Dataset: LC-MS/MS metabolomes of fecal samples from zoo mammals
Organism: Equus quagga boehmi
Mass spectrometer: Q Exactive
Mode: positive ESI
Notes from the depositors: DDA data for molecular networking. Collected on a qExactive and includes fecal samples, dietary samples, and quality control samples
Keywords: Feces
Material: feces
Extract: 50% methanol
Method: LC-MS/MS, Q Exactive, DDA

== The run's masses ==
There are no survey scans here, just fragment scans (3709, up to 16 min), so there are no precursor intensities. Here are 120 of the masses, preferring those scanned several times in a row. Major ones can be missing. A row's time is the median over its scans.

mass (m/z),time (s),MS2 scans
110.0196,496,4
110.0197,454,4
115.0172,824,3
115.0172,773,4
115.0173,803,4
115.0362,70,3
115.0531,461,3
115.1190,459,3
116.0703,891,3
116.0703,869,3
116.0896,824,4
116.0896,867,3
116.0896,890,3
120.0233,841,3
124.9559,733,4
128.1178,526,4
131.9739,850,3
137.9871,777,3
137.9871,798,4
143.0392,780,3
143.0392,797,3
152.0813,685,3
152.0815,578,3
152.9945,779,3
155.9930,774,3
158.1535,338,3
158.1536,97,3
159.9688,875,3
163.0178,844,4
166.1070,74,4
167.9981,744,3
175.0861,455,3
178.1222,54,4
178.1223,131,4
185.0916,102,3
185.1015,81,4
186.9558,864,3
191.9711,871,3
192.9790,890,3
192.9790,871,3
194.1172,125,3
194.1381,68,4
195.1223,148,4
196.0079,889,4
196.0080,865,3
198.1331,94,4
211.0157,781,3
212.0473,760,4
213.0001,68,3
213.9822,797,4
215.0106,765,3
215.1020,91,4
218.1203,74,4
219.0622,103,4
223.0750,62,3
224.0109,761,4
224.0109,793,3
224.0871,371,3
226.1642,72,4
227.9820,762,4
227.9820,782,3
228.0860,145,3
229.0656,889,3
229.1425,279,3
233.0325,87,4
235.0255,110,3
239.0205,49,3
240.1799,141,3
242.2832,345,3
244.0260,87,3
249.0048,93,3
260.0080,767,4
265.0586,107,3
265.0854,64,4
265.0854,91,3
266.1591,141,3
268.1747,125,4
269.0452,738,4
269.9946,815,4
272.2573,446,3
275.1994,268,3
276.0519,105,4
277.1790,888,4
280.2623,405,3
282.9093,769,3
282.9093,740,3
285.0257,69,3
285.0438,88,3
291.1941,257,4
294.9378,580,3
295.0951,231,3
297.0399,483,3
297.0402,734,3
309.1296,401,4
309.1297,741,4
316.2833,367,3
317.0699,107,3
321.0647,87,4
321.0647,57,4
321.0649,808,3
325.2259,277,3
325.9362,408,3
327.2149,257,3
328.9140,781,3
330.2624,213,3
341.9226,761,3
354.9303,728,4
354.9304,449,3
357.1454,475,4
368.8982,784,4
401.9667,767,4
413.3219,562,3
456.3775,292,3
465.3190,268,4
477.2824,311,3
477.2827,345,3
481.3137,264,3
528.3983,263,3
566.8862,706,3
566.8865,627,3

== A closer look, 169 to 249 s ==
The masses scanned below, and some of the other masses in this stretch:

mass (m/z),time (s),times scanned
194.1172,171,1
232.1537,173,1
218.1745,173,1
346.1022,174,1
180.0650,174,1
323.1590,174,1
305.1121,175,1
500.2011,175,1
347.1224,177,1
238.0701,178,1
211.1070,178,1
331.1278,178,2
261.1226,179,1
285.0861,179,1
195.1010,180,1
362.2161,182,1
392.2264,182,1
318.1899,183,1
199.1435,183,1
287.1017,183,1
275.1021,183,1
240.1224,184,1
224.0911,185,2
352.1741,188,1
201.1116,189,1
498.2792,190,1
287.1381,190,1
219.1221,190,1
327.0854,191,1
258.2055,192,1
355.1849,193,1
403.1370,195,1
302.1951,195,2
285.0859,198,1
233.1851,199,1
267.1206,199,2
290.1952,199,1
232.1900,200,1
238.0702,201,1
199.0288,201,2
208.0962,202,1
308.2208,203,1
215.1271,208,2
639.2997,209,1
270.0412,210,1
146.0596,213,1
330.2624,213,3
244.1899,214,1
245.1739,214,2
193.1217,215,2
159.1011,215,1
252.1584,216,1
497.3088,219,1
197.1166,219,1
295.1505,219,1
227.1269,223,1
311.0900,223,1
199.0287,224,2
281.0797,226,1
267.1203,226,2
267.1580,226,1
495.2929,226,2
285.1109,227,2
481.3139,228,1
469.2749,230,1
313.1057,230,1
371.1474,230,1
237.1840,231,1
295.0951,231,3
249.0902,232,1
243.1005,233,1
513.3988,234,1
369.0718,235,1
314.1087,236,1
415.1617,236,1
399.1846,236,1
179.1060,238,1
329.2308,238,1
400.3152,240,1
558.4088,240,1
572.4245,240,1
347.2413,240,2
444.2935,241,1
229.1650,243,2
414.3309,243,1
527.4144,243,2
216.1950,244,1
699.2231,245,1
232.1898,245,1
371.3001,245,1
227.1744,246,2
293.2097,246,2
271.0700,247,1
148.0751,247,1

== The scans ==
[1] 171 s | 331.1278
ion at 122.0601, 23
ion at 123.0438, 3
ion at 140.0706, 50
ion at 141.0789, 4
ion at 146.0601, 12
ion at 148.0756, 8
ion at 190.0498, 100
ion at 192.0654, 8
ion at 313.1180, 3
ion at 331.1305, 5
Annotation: Best ion formula, uncertain: C17H19N2O5+. Another ion of the same compound would help confirm this.
Peak formulas, by exact mass: 122.0601 C7H8NO+ | 140.0706 C7H10NO2+ | 146.0601 C9H8NO+ | 148.0756 C9H10NO+ | 190.0498 C10H8NO3+ | 192.0654 C10H10NO3+ | 331.1305 C17H19N2O5+ (precursor)

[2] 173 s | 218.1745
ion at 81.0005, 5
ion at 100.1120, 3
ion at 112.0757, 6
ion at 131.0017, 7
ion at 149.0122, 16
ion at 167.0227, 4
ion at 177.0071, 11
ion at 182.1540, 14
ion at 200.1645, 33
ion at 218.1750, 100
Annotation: C11H24NO3+; most likely C11H23NO3 as [M+H]+. No structure assigned.
Peak formulas, by exact mass: 100.1120 C6H14N+ | 112.0757 C6H10NO+ | 182.1540 C11H20NO+ | 200.1645 C11H22NO2+ | 218.1750 C11H24NO3+ (precursor)
Candidates for C11H23NO3 [M+H]+, with the chance of each: 51% 9-(2-hydroxyethylamino)nonanoic acid, O=C(O)CCCCCCCCNCCO | 3% 8-(3-hydroxypropylamino)octanoic acid, O=C(O)CCCCCCCNCCCO | 3% 11-(hydroxyamino)undecanoic acid, O=C(O)CCCCCCCCCCNO | 43% none of these

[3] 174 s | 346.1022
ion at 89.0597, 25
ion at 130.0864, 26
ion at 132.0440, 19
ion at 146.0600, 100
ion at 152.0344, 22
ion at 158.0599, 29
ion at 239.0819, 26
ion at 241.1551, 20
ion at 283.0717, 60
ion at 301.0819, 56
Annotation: Ion formula C16H16N3O6+; adduct and structure open.
Peak formulas, by exact mass: 89.0597 C4H9O2+ | 132.0440 C8H6NO+ | 146.0600 C9H8NO+ | 152.0344 C7H6NO3+ | 158.0599 C10H8NO+ | 239.0819 C14H11N2O2+ | 283.0717 C15H11N2O4+ | 301.0819 C15H13N2O5+

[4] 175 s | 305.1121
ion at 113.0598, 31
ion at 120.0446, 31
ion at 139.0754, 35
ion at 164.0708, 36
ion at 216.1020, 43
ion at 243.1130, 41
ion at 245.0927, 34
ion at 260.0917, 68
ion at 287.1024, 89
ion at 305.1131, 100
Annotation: Ion formula C15H17N2O5+; adduct and structure open.
Peak formulas, by exact mass: 113.0598 C6H9O2+ | 120.0446 C7H6NO+ | 139.0754 C8H11O2+ | 164.0708 C9H10NO2+ | 216.1020 C13H14NO2+ | 243.1130 C14H15N2O2+ | 245.0927 C13H13N2O3+ | 260.0917 C14H14NO4+ | 287.1024 C15H15N2O4+ | 305.1131 C15H17N2O5+ (precursor)

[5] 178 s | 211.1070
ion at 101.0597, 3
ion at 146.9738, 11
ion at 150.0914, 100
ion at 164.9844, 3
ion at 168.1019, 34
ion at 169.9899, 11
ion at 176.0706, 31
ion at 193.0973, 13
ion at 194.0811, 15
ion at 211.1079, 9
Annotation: C10H15N2O3+; most likely C10H14N2O3 as [M+H]+. No structure assigned.
Peak formulas, by exact mass: 150.0914 C9H12NO+ | 168.1019 C9H14NO2+ | 176.0706 C10H10NO2+ | 193.0973 C10H13N2O2+ | 194.0811 C10H12NO3+ | 211.1079 C10H15N2O3+ (precursor)
Candidates for C10H14N2O3 [M+H]+, with the chance of each: 10% NC(=O)c1ccn(CCCCC(=O)O)c1 (in silico) | 90% none of these

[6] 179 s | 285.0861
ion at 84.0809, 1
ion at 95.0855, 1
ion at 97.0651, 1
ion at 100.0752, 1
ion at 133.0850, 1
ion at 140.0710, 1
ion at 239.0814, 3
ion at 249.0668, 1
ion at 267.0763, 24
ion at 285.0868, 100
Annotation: Best ion formula, uncertain: C15H13N2O4+.
Peak formulas, by exact mass: 239.0814 C14H11N2O2+ | 267.0763 C15H11N2O3+ | 285.0868 C15H13N2O4+ (precursor)

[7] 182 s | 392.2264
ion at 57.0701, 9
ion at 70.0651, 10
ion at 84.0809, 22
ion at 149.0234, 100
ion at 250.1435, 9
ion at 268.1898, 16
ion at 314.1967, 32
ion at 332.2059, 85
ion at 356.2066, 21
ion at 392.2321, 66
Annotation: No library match. No formula scored well. Neutral losses: 2 H2O to 356.2066, C2H4O2 to 332.2059. Small ions: 84.0809 C5H10N+, 70.0651 C4H8N+, 57.0701 C4H9+. Commonly read as 84.0809 (lysine or pipecolate immonium), though other structures fit.

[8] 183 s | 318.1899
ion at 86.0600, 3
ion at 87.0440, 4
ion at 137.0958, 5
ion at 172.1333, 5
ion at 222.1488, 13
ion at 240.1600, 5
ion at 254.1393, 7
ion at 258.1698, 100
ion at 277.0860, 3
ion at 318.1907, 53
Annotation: C15H28NO6+; most likely C15H27NO6 as [M+H]+. No structure assigned.
Peak formulas, by exact mass: 137.0958 C9H13O+ | 172.1333 C9H18NO2+ | 222.1488 C13H20NO2+ | 240.1600 C13H22NO3+ | 254.1393 C13H20NO4+ | 258.1698 C13H24NO4+ | 318.1907 C15H28NO6+ (precursor)

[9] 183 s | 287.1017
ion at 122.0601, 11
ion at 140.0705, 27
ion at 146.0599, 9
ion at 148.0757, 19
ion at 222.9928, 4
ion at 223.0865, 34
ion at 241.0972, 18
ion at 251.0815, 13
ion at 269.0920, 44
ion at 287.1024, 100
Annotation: Ion formula C15H15N2O4+; adduct and structure open.
Peak formulas, by exact mass: 122.0601 C7H8NO+ | 140.0705 C7H10NO2+ | 146.0599 C9H8NO+ | 148.0757 C9H10NO+ | 223.0865 C14H11N2O+ | 241.0972 C14H13N2O2+ | 251.0815 C15H11N2O2+ | 269.0920 C15H13N2O3+ | 287.1024 C15H15N2O4+ (precursor)

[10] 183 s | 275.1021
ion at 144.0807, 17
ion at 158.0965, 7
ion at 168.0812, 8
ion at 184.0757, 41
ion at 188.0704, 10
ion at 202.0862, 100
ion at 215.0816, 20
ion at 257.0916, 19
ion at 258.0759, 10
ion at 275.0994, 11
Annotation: C14H15N2O4+ fits the precursor's mass; [M+H]+ of C14H14N2O4. Structure not assigned.
Peak formulas, by exact mass: 144.0807 C10H10N+ | 158.0965 C11H12N+ | 168.0812 C12H10N+ | 184.0757 C12H10NO+ | 188.0704 C11H10NO2+ | 202.0862 C12H12NO2+ | 215.0816 C12H11N2O2+ | 257.0916 C14H13N2O3+ | 258.0759 C14H12NO4+ | 275.0994 C14H15N2O4+ (precursor)

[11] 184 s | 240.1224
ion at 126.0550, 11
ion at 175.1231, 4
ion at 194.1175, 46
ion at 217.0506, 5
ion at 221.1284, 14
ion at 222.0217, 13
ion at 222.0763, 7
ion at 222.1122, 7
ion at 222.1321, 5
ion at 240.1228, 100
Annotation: C12H18NO4+; most likely C12H17NO4 as [M+H]+. No structure assigned.
Peak formulas, by exact mass: 126.0550 C6H8NO2+ | 194.1175 C11H16NO2+ | 222.1122 C12H16NO3+ | 240.1228 C12H18NO4+ (precursor)

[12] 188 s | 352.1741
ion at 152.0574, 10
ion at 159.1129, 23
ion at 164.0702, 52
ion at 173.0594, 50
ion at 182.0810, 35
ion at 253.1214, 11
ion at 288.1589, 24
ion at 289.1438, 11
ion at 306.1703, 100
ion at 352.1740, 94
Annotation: C18H26NO6+; most likely C18H25NO6 as [M+H]+. No structure assigned.
Peak formulas, by exact mass: 164.0702 C9H10NO2+ | 173.0594 C11H9O2+ | 182.0810 C9H12NO3+ | 253.1214 C17H17O2+ | 288.1589 C17H22NO3+ | 289.1438 C17H21O4+ | 306.1703 C17H24NO4+ | 352.1740 C18H26NO6+ (precursor)
Candidates for C18H25NO6 [M+H]+, with the chance of each: 18% O=C(O)CCCCCCCC(=O)NC(Cc1ccc(O)cc1)C(=O)O (in silico) | 4% Demethyl-harzianic acid, CCCC=CC=CC(O)=C1C(=O)NC(CC(O)(C(=O)O)C(C)C)C1=O | 78% none of these

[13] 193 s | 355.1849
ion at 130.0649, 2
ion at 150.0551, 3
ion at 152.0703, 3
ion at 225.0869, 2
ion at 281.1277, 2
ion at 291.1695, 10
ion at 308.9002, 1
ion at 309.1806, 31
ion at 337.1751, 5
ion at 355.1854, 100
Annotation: C17H27N2O6+; most likely C17H26N2O6 as [M+H]+. No structure assigned.
Peak formulas, by exact mass: 130.0649 C9H8N+ | 150.0551 C8H8NO2+ | 152.0703 C8H10NO2+ | 225.0869 C10H13N2O4+ | 291.1695 C16H23N2O3+ | 309.1806 C16H25N2O4+ | 337.1751 C17H25N2O5+ | 355.1854 C17H27N2O6+ (precursor)

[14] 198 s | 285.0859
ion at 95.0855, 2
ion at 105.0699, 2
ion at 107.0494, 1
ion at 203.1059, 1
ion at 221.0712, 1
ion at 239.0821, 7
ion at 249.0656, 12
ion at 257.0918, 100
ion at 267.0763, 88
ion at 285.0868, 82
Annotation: C15H13N2O4+; most likely C15H12N2O4 as [M+H]+. No structure assigned.
Peak formulas, by exact mass: 239.0821 C14H11N2O2+ | 249.0656 C15H9N2O2+ | 257.0918 C14H13N2O3+ | 267.0763 C15H11N2O3+ | 285.0868 C15H13N2O4+ (precursor)
Candidates for C15H12N2O4 [M+H]+, with the chance of each: 48% 1-(2-carboxyethyl)-3-carboxy-beta-carboline, O=C(O)CCc1nc(C(=O)O)cc2c1[nH]c1ccccc12 | 52% none of these

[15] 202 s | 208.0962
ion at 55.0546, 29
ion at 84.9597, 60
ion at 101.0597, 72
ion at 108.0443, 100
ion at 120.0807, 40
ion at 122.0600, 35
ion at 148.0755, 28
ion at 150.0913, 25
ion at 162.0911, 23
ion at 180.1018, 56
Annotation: Ion formula C11H14NO3+; adduct and structure open.
Peak formulas, by exact mass: 55.0546 C4H7+ | 101.0597 C5H9O2+ | 108.0443 C6H6NO+ | 120.0807 C8H10N+ | 122.0600 C7H8NO+ | 148.0755 C9H10NO+ | 150.0913 C9H12NO+ | 162.0911 C10H12NO+ | 180.1018 C10H14NO2+
Candidates, with the chance of each: 6% 5-[2-formyl-5-(hydroxymethyl)pyrrol-1-yl]pentanoic acid, O=Cc1ccc(CO)n1CCCCC(=O)O as [M+H-H2O]+ (in silico) | 6% CC(C)C1C(=O)OCc2ccc(C=O)n21 as [M+H]+ | 3% CC(CC(=O)O)Cn1c(C=O)ccc1CO as [M+H-H2O]+ (in silico) | 85% none of these

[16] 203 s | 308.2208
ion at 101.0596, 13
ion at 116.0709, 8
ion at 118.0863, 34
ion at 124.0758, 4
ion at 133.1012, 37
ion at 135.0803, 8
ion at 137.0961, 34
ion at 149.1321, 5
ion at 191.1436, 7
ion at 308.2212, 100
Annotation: C18H30NO3+; most likely C18H29NO3 as [M+H]+. No structure assigned.
Peak formulas, by exact mass: 101.0596 C5H9O2+ | 116.0709 C5H10NO2+ | 118.0863 C5H12NO2+ | 124.0758 C7H10NO+ | 133.1012 C10H13+ | 135.0803 C9H11O+ | 137.0961 C9H13O+ | 149.1321 C11H17+ | 191.1436 C13H19O+ | 308.2212 C18H30NO3+ (precursor)

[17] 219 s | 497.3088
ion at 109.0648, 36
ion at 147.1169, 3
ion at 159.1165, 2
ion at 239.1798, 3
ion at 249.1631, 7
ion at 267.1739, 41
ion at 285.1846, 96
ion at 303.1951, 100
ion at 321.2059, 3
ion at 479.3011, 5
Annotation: C27H45O8+; most likely C27H44O8 as [M+H]+. No structure assigned.
Peak formulas, by exact mass: 109.0648 C7H9O+ | 249.1631 C19H21+ | 267.1739 C19H23O+ | 303.1951 C19H27O3+ | 479.3011 C27H43O7+

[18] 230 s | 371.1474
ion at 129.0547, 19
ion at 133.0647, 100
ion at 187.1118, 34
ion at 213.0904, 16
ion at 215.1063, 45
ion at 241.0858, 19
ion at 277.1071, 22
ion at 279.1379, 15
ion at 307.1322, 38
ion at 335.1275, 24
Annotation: Precursor ion composition C21H23O6+; no structure assigned.
Peak formulas, by exact mass: 129.0547 C6H9O3+ | 133.0647 C9H9O+ | 187.1118 C13H15O+ | 213.0904 C14H13O2+ | 215.1063 C14H15O2+ | 241.0858 C15H13O3+ | 277.1071 C15H17O5+ | 279.1379 C19H19O2+ | 307.1322 C20H19O3+ | 335.1275 C21H19O4+

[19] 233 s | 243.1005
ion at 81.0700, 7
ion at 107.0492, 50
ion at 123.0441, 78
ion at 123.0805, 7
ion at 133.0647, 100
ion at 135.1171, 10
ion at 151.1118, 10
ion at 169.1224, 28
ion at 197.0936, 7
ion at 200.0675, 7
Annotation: Ion formula C15H15O3+; adduct and structure open. Likely class: Isoflavonoids.
Peak formulas, by exact mass: 81.0700 C6H9+ | 107.0492 C7H7O+ | 123.0441 C7H7O2+ | 123.0805 C8H11O+ | 133.0647 C9H9O+

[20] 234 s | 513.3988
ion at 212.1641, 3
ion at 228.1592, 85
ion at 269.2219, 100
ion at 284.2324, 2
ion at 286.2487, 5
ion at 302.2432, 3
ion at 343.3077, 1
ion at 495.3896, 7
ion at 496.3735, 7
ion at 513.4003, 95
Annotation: C27H53N4O5+; most likely C27H52N4O5 as [M+H]+. No structure assigned. Likely class: Fatty Acyls.
Peak formulas, by exact mass: 228.1592 C12H22NO3+ | 269.2219 C15H29N2O2+ | 286.2487 C15H32N3O2+ | 495.3896 C27H51N4O4+ | 496.3735 C27H50N3O5+ | 513.4003 C27H53N4O5+ (precursor)

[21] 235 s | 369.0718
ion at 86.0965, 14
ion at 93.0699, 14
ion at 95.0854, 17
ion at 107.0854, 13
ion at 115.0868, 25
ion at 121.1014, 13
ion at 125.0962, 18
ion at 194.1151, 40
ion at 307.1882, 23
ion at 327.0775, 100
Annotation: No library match. No formula scored well. Small ions: 125.0962 C8H13O+, 121.1014 C9H13+, 115.0868 C5H11N2O+, 107.0854 C8H11+, 95.0854 C7H11+, 93.0699 C7H9+, 86.0965 C5H12N+.

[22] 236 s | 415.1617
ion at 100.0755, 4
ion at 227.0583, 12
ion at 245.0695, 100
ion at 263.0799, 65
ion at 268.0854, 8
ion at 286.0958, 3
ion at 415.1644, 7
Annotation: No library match. Formula candidates: C19H28ClN2O6+ 0.08.

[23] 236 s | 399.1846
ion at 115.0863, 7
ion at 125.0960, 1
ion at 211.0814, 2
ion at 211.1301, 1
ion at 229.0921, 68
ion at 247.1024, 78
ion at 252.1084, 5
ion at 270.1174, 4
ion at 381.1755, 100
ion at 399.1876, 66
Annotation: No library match. No formula scored well. Neutral losses: H2O to 381.1755. Small ions: 115.0863 C5H11N2O+.

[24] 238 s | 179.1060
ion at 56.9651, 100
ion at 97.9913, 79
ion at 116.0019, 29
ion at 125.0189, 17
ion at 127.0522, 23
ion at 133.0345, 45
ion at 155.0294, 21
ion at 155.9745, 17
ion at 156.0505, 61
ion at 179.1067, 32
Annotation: C11H15O2+; most likely C11H14O2 as [M+H]+. No structure assigned. Some main peaks are unassigned, so the spectrum may be mixed.

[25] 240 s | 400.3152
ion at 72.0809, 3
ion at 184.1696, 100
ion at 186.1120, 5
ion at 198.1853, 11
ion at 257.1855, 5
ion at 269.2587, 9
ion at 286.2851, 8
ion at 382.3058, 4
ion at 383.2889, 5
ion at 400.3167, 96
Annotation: C21H42N3O4+; most likely C21H41N3O4 as [M+H]+. No structure assigned.
Peak formulas, by exact mass: 184.1696 C11H22NO+ | 186.1120 C9H16NO3+ | 198.1853 C12H24NO+ | 257.1855 C13H25N2O3+ | 269.2587 C16H33N2O+ | 286.2851 C16H36N3O+ | 400.3167 C21H42N3O4+ (precursor)
Candidates for C21H41N3O4 [M+H]+, with the chance of each: 11% CCCCCCCC(=O)NCCCNCCCCCNC(=O)CCCC(=O)O (in silico) | 89% none of these

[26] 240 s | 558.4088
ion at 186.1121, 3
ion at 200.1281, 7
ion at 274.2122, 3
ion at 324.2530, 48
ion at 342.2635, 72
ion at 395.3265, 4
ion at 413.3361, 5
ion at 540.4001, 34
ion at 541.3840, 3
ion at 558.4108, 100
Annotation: C29H56N3O7+; most likely C29H55N3O7 as [M+H]+. No structure assigned.
Peak formulas, by exact mass: 200.1281 C10H18NO3+ | 324.2530 C19H34NO3+ | 342.2635 C19H36NO4+ | 395.3265 C23H43N2O3+ | 413.3361 C23H45N2O4+ | 540.4001 C29H54N3O6+ | 541.3840 C29H53N2O7+ | 558.4108 C29H56N3O7+ (precursor)

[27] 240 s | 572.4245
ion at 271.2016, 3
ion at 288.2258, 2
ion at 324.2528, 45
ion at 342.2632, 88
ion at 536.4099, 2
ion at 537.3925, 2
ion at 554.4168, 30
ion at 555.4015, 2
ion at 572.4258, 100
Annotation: Formula C30H57N3O7 ([M+H]+), rings plus double bonds: 4. No structure assigned.
Peak formulas, by exact mass: 324.2528 C19H34NO3+ | 342.2632 C19H36NO4+ | 554.4168 C30H56N3O6+ | 572.4258 C30H58N3O7+ (precursor)

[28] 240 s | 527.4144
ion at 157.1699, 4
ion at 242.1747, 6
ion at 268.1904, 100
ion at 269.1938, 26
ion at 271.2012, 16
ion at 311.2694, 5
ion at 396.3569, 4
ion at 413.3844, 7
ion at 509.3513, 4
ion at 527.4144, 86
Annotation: C28H55N4O5+; most likely C28H54N4O5 as [M+H]+. No structure assigned. A better scan would help confirm this.
Peak formulas, by exact mass: 242.1747 C13H24NO3+ | 268.1904 C15H26NO3+ | 271.2012 C14H27N2O3+ | 311.2694 C18H35N2O2+ | 396.3569 C23H46N3O2+ | 413.3844 C23H49N4O2+ | 527.4144 C28H55N4O5+ (precursor)

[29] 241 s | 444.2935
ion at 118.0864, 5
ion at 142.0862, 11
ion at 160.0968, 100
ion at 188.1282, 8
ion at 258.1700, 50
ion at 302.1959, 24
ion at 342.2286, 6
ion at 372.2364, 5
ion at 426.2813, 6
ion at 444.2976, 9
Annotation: Best ion formula, uncertain: C23H42NO7+.
Peak formulas, by exact mass: 118.0864 C5H12NO2+ | 142.0862 C7H12NO2+ | 160.0968 C7H14NO3+ | 188.1282 C9H18NO3+ | 258.1700 C13H24NO4+ | 302.1959 C15H28NO5+ | 342.2286 C18H32NO5+ | 444.2976 C23H42NO7+ (precursor)

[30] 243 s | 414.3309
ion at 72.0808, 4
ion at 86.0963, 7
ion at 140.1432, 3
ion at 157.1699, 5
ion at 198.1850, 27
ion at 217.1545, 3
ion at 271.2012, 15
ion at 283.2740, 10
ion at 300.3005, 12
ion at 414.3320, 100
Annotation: C22H44N3O4+; most likely C22H43N3O4 as [M+H]+. No structure assigned.
Peak formulas, by exact mass: 72.0808 C4H10N+ | 86.0963 C5H12N+ | 140.1432 C9H18N+ | 157.1699 C9H21N2+ | 198.1850 C12H24NO+ | 217.1545 C10H21N2O3+ | 271.2012 C14H27N2O3+ | 283.2740 C17H35N2O+ | 300.3005 C17H38N3O+ | 414.3320 C22H44N3O4+ (precursor)

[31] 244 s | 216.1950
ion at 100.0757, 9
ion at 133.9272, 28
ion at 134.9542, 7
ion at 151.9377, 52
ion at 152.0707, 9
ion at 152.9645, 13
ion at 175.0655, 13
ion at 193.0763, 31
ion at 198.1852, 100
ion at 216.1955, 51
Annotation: C12H26NO2+; most likely C12H25NO2 as [M+H]+. No structure assigned.

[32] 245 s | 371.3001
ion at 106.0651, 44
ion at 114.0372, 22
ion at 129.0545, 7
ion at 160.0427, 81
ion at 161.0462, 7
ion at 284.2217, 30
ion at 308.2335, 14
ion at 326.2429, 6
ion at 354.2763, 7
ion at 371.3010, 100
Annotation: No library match. No formula scored well. Small ions: 129.0545 C6H9O3+, 106.0651 C7H8N+.

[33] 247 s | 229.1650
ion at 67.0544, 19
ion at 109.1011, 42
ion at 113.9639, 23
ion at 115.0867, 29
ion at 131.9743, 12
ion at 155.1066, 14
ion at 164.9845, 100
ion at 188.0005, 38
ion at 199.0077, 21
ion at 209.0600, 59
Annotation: Ion formula C10H21N4O2+; adduct and structure open. A better scan would help confirm this. Some main peaks are unassigned, so the spectrum may be mixed.

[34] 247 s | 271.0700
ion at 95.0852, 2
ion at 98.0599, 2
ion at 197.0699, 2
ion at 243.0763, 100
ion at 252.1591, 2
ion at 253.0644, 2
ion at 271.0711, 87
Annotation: C14H11N2O4+; most likely C14H10N2O4 as [M+H]+. No structure assigned.
Peak formulas, by exact mass: 243.0763 C13H11N2O3+ | 271.0711 C14H11N2O4+ (precursor)

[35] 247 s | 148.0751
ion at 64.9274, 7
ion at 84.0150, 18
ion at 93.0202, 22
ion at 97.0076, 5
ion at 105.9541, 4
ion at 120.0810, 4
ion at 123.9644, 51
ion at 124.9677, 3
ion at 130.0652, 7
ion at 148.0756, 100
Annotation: C9H10NO+; most likely C9H9NO as [M+H]+. No structure assigned.

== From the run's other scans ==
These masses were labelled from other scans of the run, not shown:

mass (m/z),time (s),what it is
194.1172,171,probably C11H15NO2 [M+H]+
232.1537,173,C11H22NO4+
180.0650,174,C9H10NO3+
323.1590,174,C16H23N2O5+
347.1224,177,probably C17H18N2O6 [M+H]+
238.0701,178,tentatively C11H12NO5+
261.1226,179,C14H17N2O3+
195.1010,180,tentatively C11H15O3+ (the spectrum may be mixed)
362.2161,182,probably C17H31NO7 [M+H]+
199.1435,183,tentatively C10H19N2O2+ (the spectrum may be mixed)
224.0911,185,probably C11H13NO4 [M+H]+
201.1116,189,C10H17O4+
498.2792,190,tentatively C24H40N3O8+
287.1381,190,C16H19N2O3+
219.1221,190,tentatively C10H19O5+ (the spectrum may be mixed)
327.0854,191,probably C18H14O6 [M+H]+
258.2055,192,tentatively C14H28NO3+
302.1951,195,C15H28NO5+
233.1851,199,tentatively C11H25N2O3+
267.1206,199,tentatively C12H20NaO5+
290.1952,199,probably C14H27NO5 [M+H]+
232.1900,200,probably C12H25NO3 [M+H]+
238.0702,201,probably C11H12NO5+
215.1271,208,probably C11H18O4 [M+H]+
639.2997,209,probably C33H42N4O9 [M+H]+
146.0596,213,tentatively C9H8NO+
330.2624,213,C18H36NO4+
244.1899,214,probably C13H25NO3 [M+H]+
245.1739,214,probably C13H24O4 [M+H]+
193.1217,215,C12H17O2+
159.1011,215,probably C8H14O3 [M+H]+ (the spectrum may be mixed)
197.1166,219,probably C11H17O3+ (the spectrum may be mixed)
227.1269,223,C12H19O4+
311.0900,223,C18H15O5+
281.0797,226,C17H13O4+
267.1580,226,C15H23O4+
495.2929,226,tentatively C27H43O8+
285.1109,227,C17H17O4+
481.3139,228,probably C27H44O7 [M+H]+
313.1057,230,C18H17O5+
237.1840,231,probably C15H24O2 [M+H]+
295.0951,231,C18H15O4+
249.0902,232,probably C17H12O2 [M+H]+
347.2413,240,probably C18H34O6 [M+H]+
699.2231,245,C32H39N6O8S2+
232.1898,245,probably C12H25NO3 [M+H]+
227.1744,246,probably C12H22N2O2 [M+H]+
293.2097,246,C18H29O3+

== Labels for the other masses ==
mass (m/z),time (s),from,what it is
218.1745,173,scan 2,probably C11H23NO3 [M+H]+
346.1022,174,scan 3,C16H16N3O6+
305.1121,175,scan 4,C15H17N2O5+
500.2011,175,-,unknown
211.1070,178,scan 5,probably C10H14N2O3 [M+H]+
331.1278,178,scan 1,tentatively C17H19N2O5+
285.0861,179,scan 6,tentatively C15H13N2O4+
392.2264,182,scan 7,unknown
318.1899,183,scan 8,probably C15H27NO6 [M+H]+
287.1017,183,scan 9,C15H15N2O4+
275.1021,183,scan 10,probably C14H14N2O4 [M+H]+
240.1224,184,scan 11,probably C12H17NO4 [M+H]+
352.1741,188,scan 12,probably C18H25NO6 [M+H]+
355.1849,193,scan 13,probably C17H26N2O6 [M+H]+
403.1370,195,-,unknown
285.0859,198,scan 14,probably C15H12N2O4 [M+H]+
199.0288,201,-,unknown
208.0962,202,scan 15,C11H14NO3+
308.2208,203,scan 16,probably C18H29NO3 [M+H]+
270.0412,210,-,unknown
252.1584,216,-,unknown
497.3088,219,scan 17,probably C27H44O8 [M+H]+
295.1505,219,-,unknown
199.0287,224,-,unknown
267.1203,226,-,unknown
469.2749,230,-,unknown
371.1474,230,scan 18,C21H23O6+
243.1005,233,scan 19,C15H15O3+
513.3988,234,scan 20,probably C27H52N4O5 [M+H]+
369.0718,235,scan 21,unknown
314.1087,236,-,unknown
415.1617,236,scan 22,unknown
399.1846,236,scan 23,unknown
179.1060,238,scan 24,probably C11H14O2 [M+H]+ (the spectrum may be mixed)
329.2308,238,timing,probably [M+H-H2O]+ of the molecule that gives 347.2413 (C18H34O6)
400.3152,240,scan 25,probably C21H41N3O4 [M+H]+
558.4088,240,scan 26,probably C29H55N3O7 [M+H]+
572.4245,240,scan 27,probably C30H57N3O7 [M+H]+
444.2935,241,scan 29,tentatively C23H42NO7+
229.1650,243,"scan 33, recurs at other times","probably C10H21N4O2+ (the spectrum may be mixed) (perhaps background, or a peak's tail)"
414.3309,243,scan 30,probably C22H43N3O4 [M+H]+
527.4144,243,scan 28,probably C28H54N4O5 [M+H]+
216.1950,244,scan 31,probably C12H25NO2 [M+H]+
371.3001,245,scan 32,unknown
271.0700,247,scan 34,probably C14H10N2O4 [M+H]+
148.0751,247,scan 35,probably C9H9NO [M+H]+

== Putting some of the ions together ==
- At 240 s, 2 masses probably come from one molecule, C18H34O6: 347.2413 [M+H]+ and 329.2308 [M+H-H2O]+.